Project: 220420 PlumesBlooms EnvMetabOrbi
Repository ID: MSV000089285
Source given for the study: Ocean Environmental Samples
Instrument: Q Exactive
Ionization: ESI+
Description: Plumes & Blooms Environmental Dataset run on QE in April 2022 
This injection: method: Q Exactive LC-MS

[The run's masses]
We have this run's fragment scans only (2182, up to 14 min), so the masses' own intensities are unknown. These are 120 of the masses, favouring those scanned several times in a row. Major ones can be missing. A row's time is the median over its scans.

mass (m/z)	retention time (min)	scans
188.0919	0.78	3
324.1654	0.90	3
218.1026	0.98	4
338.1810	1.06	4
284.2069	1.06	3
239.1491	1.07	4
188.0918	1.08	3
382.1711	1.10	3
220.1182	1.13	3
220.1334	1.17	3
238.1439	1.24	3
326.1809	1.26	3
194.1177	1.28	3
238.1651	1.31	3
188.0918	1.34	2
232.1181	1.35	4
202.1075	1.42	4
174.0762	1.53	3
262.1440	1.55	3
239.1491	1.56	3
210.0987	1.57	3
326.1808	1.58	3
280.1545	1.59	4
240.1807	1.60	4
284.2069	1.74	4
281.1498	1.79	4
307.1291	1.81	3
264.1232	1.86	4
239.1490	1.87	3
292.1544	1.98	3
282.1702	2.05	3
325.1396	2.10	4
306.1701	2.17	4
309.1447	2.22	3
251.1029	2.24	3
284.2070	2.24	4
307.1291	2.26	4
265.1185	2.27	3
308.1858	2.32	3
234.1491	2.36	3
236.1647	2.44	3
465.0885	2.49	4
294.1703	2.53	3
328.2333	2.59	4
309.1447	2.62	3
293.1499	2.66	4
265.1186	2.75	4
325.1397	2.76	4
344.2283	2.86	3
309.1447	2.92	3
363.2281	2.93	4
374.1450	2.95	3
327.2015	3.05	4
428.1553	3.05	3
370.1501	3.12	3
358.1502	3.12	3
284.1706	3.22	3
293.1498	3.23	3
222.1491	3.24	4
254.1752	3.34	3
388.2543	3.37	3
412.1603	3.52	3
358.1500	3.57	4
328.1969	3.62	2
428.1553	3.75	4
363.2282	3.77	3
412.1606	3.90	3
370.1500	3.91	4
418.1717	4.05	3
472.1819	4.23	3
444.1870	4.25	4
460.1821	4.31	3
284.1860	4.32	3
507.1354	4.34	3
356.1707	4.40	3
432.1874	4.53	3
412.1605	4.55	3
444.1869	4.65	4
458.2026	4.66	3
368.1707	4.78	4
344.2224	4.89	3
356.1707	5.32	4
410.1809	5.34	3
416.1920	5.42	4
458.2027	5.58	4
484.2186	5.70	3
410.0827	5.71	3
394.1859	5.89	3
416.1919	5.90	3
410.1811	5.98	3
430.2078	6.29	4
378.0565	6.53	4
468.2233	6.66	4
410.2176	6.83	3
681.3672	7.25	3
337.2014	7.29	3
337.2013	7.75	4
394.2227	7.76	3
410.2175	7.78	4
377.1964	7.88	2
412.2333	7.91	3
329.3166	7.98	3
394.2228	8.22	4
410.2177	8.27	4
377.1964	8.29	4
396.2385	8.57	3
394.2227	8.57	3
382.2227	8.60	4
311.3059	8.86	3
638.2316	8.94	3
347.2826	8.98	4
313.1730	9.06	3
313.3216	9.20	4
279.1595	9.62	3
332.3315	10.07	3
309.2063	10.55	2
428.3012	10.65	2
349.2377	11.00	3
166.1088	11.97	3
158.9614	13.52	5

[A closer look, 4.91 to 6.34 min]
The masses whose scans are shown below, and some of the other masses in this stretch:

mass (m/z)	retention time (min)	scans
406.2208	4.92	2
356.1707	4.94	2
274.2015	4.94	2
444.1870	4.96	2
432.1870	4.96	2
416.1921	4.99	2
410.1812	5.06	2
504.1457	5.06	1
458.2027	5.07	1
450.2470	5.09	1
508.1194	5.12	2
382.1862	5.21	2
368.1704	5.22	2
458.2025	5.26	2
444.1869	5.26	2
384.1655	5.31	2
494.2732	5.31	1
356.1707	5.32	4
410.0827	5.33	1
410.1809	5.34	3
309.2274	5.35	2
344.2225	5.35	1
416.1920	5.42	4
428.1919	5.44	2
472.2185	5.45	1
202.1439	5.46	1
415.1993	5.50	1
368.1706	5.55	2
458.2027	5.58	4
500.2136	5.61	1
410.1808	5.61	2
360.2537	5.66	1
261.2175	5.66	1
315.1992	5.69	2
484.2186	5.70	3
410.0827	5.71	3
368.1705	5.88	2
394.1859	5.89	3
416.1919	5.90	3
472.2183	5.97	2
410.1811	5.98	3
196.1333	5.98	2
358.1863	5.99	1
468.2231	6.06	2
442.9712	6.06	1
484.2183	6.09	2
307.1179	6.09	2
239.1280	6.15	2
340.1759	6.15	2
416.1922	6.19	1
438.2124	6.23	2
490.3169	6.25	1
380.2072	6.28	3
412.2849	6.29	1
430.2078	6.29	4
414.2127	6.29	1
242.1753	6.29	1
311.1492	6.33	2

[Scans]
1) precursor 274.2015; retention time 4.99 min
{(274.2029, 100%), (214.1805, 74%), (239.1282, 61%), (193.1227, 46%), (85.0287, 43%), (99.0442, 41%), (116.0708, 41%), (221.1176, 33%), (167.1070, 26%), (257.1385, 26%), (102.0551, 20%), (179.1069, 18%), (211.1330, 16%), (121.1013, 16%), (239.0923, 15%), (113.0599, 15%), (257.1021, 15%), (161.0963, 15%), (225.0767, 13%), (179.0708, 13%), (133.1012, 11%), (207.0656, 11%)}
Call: Neutral losses: C2H4O2 to 214.1805. [M+H]+ of C14H27NO4; a weak lead is CCCCCC(CC)NC(C(=O)O)C(C)OC(C)=O or something close to it. Estimated probability 0.52.
Candidates for C14H27NO4 [M+H]+, with the chance of each: CCCCCC(CC)NC(C(=O)O)C(C)OC(C)=O, p=0.14; 3-[2-carboxyethyl(octyl)amino]propanoic acid, CCCCCCCCN(CCC(=O)O)CCC(=O)O, p=0.04; something else, p=0.82

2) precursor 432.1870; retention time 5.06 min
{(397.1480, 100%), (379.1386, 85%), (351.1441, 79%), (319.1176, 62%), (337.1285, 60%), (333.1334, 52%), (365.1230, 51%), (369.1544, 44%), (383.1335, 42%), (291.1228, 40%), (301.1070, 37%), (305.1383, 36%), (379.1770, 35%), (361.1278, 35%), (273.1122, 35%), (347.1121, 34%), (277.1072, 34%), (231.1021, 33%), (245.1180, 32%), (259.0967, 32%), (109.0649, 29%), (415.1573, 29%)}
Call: Likely formula C19H26O10 ([M+NH4]+, ion C19H30NO10+). Estimated probability 0.93.

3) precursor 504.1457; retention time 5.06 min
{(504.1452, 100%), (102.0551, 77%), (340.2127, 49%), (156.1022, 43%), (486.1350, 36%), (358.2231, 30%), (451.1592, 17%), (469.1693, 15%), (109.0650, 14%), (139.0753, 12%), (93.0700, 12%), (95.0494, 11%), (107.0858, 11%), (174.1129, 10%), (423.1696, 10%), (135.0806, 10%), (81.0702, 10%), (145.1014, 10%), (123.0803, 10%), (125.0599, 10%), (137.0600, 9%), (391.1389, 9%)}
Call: Neutral losses: H2O to 486.1350. Small ions: 156.1022 C8H14NO2+, 109.0650 C7H9O+, 102.0551 C4H8NO2+, 95.0494 C6H7O+, 93.0700 C7H9+. Formula candidates: C21H31NO9PS+, score 0.09. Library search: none.

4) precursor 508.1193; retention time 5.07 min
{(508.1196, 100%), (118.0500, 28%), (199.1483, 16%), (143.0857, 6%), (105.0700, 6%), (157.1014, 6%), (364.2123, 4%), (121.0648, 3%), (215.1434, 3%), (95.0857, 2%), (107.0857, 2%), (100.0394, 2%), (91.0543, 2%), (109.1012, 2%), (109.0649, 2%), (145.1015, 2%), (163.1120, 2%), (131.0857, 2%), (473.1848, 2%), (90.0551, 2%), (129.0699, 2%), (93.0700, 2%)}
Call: Small ions: 157.1014 C12H13+, 143.0857 C11H11+, 121.0648 C8H9O+, 118.0500 C4H8NO3+, 105.0700 C8H9+. No formula scored well. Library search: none.

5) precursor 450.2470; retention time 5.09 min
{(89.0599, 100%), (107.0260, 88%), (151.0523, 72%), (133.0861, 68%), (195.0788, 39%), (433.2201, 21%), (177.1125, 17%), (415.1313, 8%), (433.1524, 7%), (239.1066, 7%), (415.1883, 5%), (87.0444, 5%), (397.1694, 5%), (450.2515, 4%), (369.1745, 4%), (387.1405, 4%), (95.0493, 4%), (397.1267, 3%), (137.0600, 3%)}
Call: Neutral losses: NH3 to 433.2201. Likely OCCOCCOCCOCCOCCOCCOCCOCCOCCCl (C18H37ClO9, [M+NH4]+). Estimated probability 0.76. Likely class: Organooxygen compounds.
Candidates for C18H37ClO9 [M+NH4]+, with the chance of each: OCCOCCOCCOCCOCCOCCOCCOCCOCCCl, p=0.76; something else, p=0.24

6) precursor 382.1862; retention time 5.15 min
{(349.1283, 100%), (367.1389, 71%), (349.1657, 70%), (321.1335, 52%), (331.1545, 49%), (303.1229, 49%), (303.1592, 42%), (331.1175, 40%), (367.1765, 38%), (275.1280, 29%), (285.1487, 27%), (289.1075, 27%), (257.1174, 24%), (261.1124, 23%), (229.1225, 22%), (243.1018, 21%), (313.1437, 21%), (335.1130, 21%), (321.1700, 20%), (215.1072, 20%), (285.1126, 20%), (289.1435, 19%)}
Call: Ion formula probably C19H28NO7+. Estimated probability 0.85.

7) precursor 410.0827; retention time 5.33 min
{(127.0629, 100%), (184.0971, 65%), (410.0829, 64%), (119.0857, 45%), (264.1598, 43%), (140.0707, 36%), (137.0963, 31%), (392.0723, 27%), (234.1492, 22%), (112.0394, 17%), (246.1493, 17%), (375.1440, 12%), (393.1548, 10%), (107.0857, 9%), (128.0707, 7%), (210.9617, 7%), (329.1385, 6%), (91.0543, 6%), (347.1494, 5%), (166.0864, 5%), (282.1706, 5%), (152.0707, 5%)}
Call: Neutral losses: H2O to 392.0723. Small ions: 140.0707 C7H10NO2+, 137.0963 C9H13O+, 119.0857 C9H11+, 112.0394 C5H6NO2+, 107.0857 C8H11+. Formula candidates: C19H21ClNO5S+, score 0.46. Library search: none.

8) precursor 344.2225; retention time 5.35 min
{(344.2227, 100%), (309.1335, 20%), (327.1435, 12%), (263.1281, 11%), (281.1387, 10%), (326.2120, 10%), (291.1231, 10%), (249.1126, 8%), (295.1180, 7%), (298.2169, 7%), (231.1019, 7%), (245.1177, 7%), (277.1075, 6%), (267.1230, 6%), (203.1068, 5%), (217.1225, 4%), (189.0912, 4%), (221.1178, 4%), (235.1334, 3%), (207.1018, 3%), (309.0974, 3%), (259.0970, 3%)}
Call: Neutral losses: H2O to 326.2120, CH2O2 to 298.2169. Likely formula C21H29NO3 ([M+H]+, ion C21H30NO3+).

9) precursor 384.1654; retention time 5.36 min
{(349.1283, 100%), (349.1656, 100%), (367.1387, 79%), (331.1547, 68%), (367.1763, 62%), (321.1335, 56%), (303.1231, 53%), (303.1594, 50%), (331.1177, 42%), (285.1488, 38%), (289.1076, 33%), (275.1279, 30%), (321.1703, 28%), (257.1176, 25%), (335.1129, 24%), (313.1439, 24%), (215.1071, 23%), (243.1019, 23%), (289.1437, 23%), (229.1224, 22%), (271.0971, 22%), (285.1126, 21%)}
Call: Neutral losses: NH3 to 367.1387, H2O + NH3 to 349.1283. Likely formula C18H22O8 ([M+NH4]+, ion C18H26NO8+). Estimated probability 0.97.

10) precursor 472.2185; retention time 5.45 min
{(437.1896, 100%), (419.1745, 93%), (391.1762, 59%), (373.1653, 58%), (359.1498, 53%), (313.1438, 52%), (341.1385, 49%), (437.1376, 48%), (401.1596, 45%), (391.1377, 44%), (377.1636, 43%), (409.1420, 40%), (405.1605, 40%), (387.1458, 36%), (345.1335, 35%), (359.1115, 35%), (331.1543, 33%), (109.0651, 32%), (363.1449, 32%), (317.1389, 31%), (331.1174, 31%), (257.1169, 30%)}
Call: Likely formula C22H30O10 ([M+NH4]+, ion C22H34NO10+).

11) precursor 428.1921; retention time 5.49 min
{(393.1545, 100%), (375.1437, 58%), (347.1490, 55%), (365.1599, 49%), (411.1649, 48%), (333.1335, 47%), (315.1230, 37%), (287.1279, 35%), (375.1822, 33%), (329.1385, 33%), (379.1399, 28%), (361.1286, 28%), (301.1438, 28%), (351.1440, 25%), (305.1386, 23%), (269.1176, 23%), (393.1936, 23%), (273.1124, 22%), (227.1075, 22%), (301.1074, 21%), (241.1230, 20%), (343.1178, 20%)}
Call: Likely formula C20H26O9 ([M+NH4]+, ion C20H30NO9+). Estimated probability 0.99.

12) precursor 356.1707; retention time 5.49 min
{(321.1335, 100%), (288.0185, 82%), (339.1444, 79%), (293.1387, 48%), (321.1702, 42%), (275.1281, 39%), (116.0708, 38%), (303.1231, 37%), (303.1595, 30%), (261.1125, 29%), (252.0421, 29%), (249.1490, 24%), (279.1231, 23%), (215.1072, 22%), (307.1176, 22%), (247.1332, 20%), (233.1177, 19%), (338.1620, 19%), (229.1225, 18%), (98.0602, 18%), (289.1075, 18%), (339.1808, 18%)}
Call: The ion is C17H26NO7+. Estimated probability 1.00.

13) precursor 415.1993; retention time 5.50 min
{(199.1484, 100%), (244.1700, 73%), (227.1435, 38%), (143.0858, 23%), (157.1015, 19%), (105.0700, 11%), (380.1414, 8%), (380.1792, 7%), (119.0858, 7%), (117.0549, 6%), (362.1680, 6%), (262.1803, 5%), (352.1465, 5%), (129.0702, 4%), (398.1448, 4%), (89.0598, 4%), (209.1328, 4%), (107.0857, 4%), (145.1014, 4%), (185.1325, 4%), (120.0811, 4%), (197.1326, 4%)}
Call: Small ions: 157.1015 C12H13+, 143.0858 C11H11+, 119.0858 C9H11+, 117.0549 C5H9O3+, 105.0700 C8H9+. Formula candidates: C19H32N2O6P+, score 0.11. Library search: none.

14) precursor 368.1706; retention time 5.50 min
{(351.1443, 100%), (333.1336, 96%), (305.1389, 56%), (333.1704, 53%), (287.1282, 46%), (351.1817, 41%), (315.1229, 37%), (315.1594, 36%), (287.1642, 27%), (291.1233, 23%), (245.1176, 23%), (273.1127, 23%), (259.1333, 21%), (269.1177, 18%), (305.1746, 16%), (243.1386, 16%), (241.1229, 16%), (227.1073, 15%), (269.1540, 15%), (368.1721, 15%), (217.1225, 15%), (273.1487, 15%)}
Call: The ion is C18H26NO7+. Estimated probability 1.00.

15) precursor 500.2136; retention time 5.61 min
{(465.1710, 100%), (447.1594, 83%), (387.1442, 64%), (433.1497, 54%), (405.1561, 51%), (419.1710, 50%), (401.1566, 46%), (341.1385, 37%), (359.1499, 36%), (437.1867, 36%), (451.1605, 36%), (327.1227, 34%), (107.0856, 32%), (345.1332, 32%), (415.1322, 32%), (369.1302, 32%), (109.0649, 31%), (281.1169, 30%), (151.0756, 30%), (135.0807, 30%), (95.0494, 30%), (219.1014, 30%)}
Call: The ion is C23H34NO11+. Estimated probability 1.00.

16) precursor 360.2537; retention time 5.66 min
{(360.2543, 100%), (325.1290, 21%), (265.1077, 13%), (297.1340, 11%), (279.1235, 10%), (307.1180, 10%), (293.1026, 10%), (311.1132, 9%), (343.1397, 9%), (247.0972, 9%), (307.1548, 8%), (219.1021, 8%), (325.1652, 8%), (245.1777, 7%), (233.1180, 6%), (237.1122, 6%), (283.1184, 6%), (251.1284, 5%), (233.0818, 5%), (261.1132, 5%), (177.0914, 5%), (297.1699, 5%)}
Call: Ion formula probably C22H34NO3+.

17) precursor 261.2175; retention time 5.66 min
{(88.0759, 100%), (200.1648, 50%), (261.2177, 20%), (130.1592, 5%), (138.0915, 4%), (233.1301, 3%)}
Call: Ion formula probably C13H29N2O3+. Estimated probability 0.54.

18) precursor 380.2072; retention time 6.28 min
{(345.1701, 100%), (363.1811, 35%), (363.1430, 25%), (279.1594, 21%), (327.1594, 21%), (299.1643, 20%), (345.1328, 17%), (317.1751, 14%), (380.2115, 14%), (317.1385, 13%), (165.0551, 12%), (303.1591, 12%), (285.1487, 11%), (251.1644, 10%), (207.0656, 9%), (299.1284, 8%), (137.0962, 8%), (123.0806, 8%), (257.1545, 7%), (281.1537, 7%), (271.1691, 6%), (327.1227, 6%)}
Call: Likely formula C20H26O6 ([M+NH4]+, ion C20H30NO6+). Estimated probability 0.96.

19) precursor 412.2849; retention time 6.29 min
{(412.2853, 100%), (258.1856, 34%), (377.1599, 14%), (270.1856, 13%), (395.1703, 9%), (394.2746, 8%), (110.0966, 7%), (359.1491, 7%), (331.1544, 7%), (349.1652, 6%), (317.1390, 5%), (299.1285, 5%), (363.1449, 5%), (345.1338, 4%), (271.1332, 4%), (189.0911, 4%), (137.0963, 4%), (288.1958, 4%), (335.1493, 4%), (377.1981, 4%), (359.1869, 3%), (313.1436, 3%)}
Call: The ion is C26H38NO3+. Estimated probability 0.97.

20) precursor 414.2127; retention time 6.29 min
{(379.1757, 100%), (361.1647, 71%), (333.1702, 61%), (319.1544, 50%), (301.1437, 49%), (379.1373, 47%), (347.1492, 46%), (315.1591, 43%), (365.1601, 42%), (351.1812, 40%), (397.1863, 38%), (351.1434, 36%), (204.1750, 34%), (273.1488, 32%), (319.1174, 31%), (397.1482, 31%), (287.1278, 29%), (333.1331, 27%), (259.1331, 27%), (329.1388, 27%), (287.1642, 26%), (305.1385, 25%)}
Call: The ion is C20H32NO8+. Estimated probability 1.00.

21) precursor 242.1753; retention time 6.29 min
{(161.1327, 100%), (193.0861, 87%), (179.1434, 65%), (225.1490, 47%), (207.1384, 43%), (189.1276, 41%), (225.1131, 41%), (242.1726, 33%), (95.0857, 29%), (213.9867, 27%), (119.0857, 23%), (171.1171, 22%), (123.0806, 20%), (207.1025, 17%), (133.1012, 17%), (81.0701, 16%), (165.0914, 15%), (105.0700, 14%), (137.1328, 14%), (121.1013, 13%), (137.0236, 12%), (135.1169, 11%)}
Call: The ion is C13H24NO3+. Estimated probability 0.99.

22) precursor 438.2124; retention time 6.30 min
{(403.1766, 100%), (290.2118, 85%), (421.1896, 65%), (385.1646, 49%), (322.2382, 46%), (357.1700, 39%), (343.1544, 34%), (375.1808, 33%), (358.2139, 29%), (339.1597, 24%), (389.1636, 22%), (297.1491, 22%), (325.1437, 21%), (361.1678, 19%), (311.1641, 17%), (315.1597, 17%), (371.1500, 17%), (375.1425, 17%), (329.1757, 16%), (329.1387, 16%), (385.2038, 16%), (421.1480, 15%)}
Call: The ion is C22H32NO8+. Estimated probability 1.00.

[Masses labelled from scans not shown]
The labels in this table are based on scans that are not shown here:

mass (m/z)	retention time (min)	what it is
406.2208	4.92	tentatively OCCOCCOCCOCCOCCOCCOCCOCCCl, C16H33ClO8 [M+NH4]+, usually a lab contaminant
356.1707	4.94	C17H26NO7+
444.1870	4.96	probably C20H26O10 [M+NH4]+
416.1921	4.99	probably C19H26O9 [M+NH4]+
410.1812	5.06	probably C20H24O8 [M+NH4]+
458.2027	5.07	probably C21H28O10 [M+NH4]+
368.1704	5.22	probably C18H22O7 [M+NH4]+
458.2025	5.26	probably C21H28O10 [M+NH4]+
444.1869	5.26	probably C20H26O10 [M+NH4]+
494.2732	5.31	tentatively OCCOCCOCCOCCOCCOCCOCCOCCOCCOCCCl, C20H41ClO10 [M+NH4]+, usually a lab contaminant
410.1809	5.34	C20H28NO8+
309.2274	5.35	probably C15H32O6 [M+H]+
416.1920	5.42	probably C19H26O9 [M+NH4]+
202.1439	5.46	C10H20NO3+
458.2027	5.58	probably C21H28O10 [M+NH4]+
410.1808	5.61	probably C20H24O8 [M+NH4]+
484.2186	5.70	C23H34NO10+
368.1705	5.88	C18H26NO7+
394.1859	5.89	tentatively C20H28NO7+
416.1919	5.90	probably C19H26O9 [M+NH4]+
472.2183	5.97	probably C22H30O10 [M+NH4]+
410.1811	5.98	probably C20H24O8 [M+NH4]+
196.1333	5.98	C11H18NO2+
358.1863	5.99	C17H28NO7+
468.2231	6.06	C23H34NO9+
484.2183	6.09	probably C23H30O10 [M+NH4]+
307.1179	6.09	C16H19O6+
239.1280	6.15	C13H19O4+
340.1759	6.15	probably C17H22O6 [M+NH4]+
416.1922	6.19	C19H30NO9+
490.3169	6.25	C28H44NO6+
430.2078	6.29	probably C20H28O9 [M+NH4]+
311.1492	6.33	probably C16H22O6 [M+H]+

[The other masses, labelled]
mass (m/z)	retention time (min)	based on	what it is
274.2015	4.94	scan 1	tentatively CCCCCC(CC)NC(C(=O)O)C(C)OC(C)=O or an isomer, C14H27NO4 [M+H]+
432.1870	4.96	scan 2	probably C19H26O10 [M+NH4]+
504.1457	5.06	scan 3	unknown
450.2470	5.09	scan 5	likely OCCOCCOCCOCCOCCOCCOCCOCCOCCCl, C18H37ClO9 [M+NH4]+, usually a lab contaminant
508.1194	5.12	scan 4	unknown
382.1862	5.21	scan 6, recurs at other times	tentatively C19H28NO7+ (perhaps background, or a peak's tail)
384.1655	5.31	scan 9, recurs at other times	probably C18H22O8 [M+NH4]+ (perhaps background, or a peak's tail)
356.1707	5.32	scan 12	C17H26NO7+
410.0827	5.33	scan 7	unknown
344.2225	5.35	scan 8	probably C21H29NO3 [M+H]+
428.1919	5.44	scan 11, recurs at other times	probably C20H26O9 [M+NH4]+ (perhaps background, or a peak's tail)
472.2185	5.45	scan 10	probably C22H30O10 [M+NH4]+
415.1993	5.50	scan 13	unknown
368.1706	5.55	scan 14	C18H26NO7+
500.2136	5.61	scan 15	C23H34NO11+
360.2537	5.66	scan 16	tentatively C22H34NO3+
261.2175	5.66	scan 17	tentatively C13H29N2O3+
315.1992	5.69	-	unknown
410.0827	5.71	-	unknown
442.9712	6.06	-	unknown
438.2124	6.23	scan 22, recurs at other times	C22H32NO8+ (perhaps background, or a peak's tail)
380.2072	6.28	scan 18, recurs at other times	probably C20H26O6 [M+NH4]+ (perhaps background, or a peak's tail)
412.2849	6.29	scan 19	C26H38NO3+
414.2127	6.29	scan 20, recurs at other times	C20H32NO8+ (perhaps background, or a peak's tail)
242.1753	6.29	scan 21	C13H24NO3+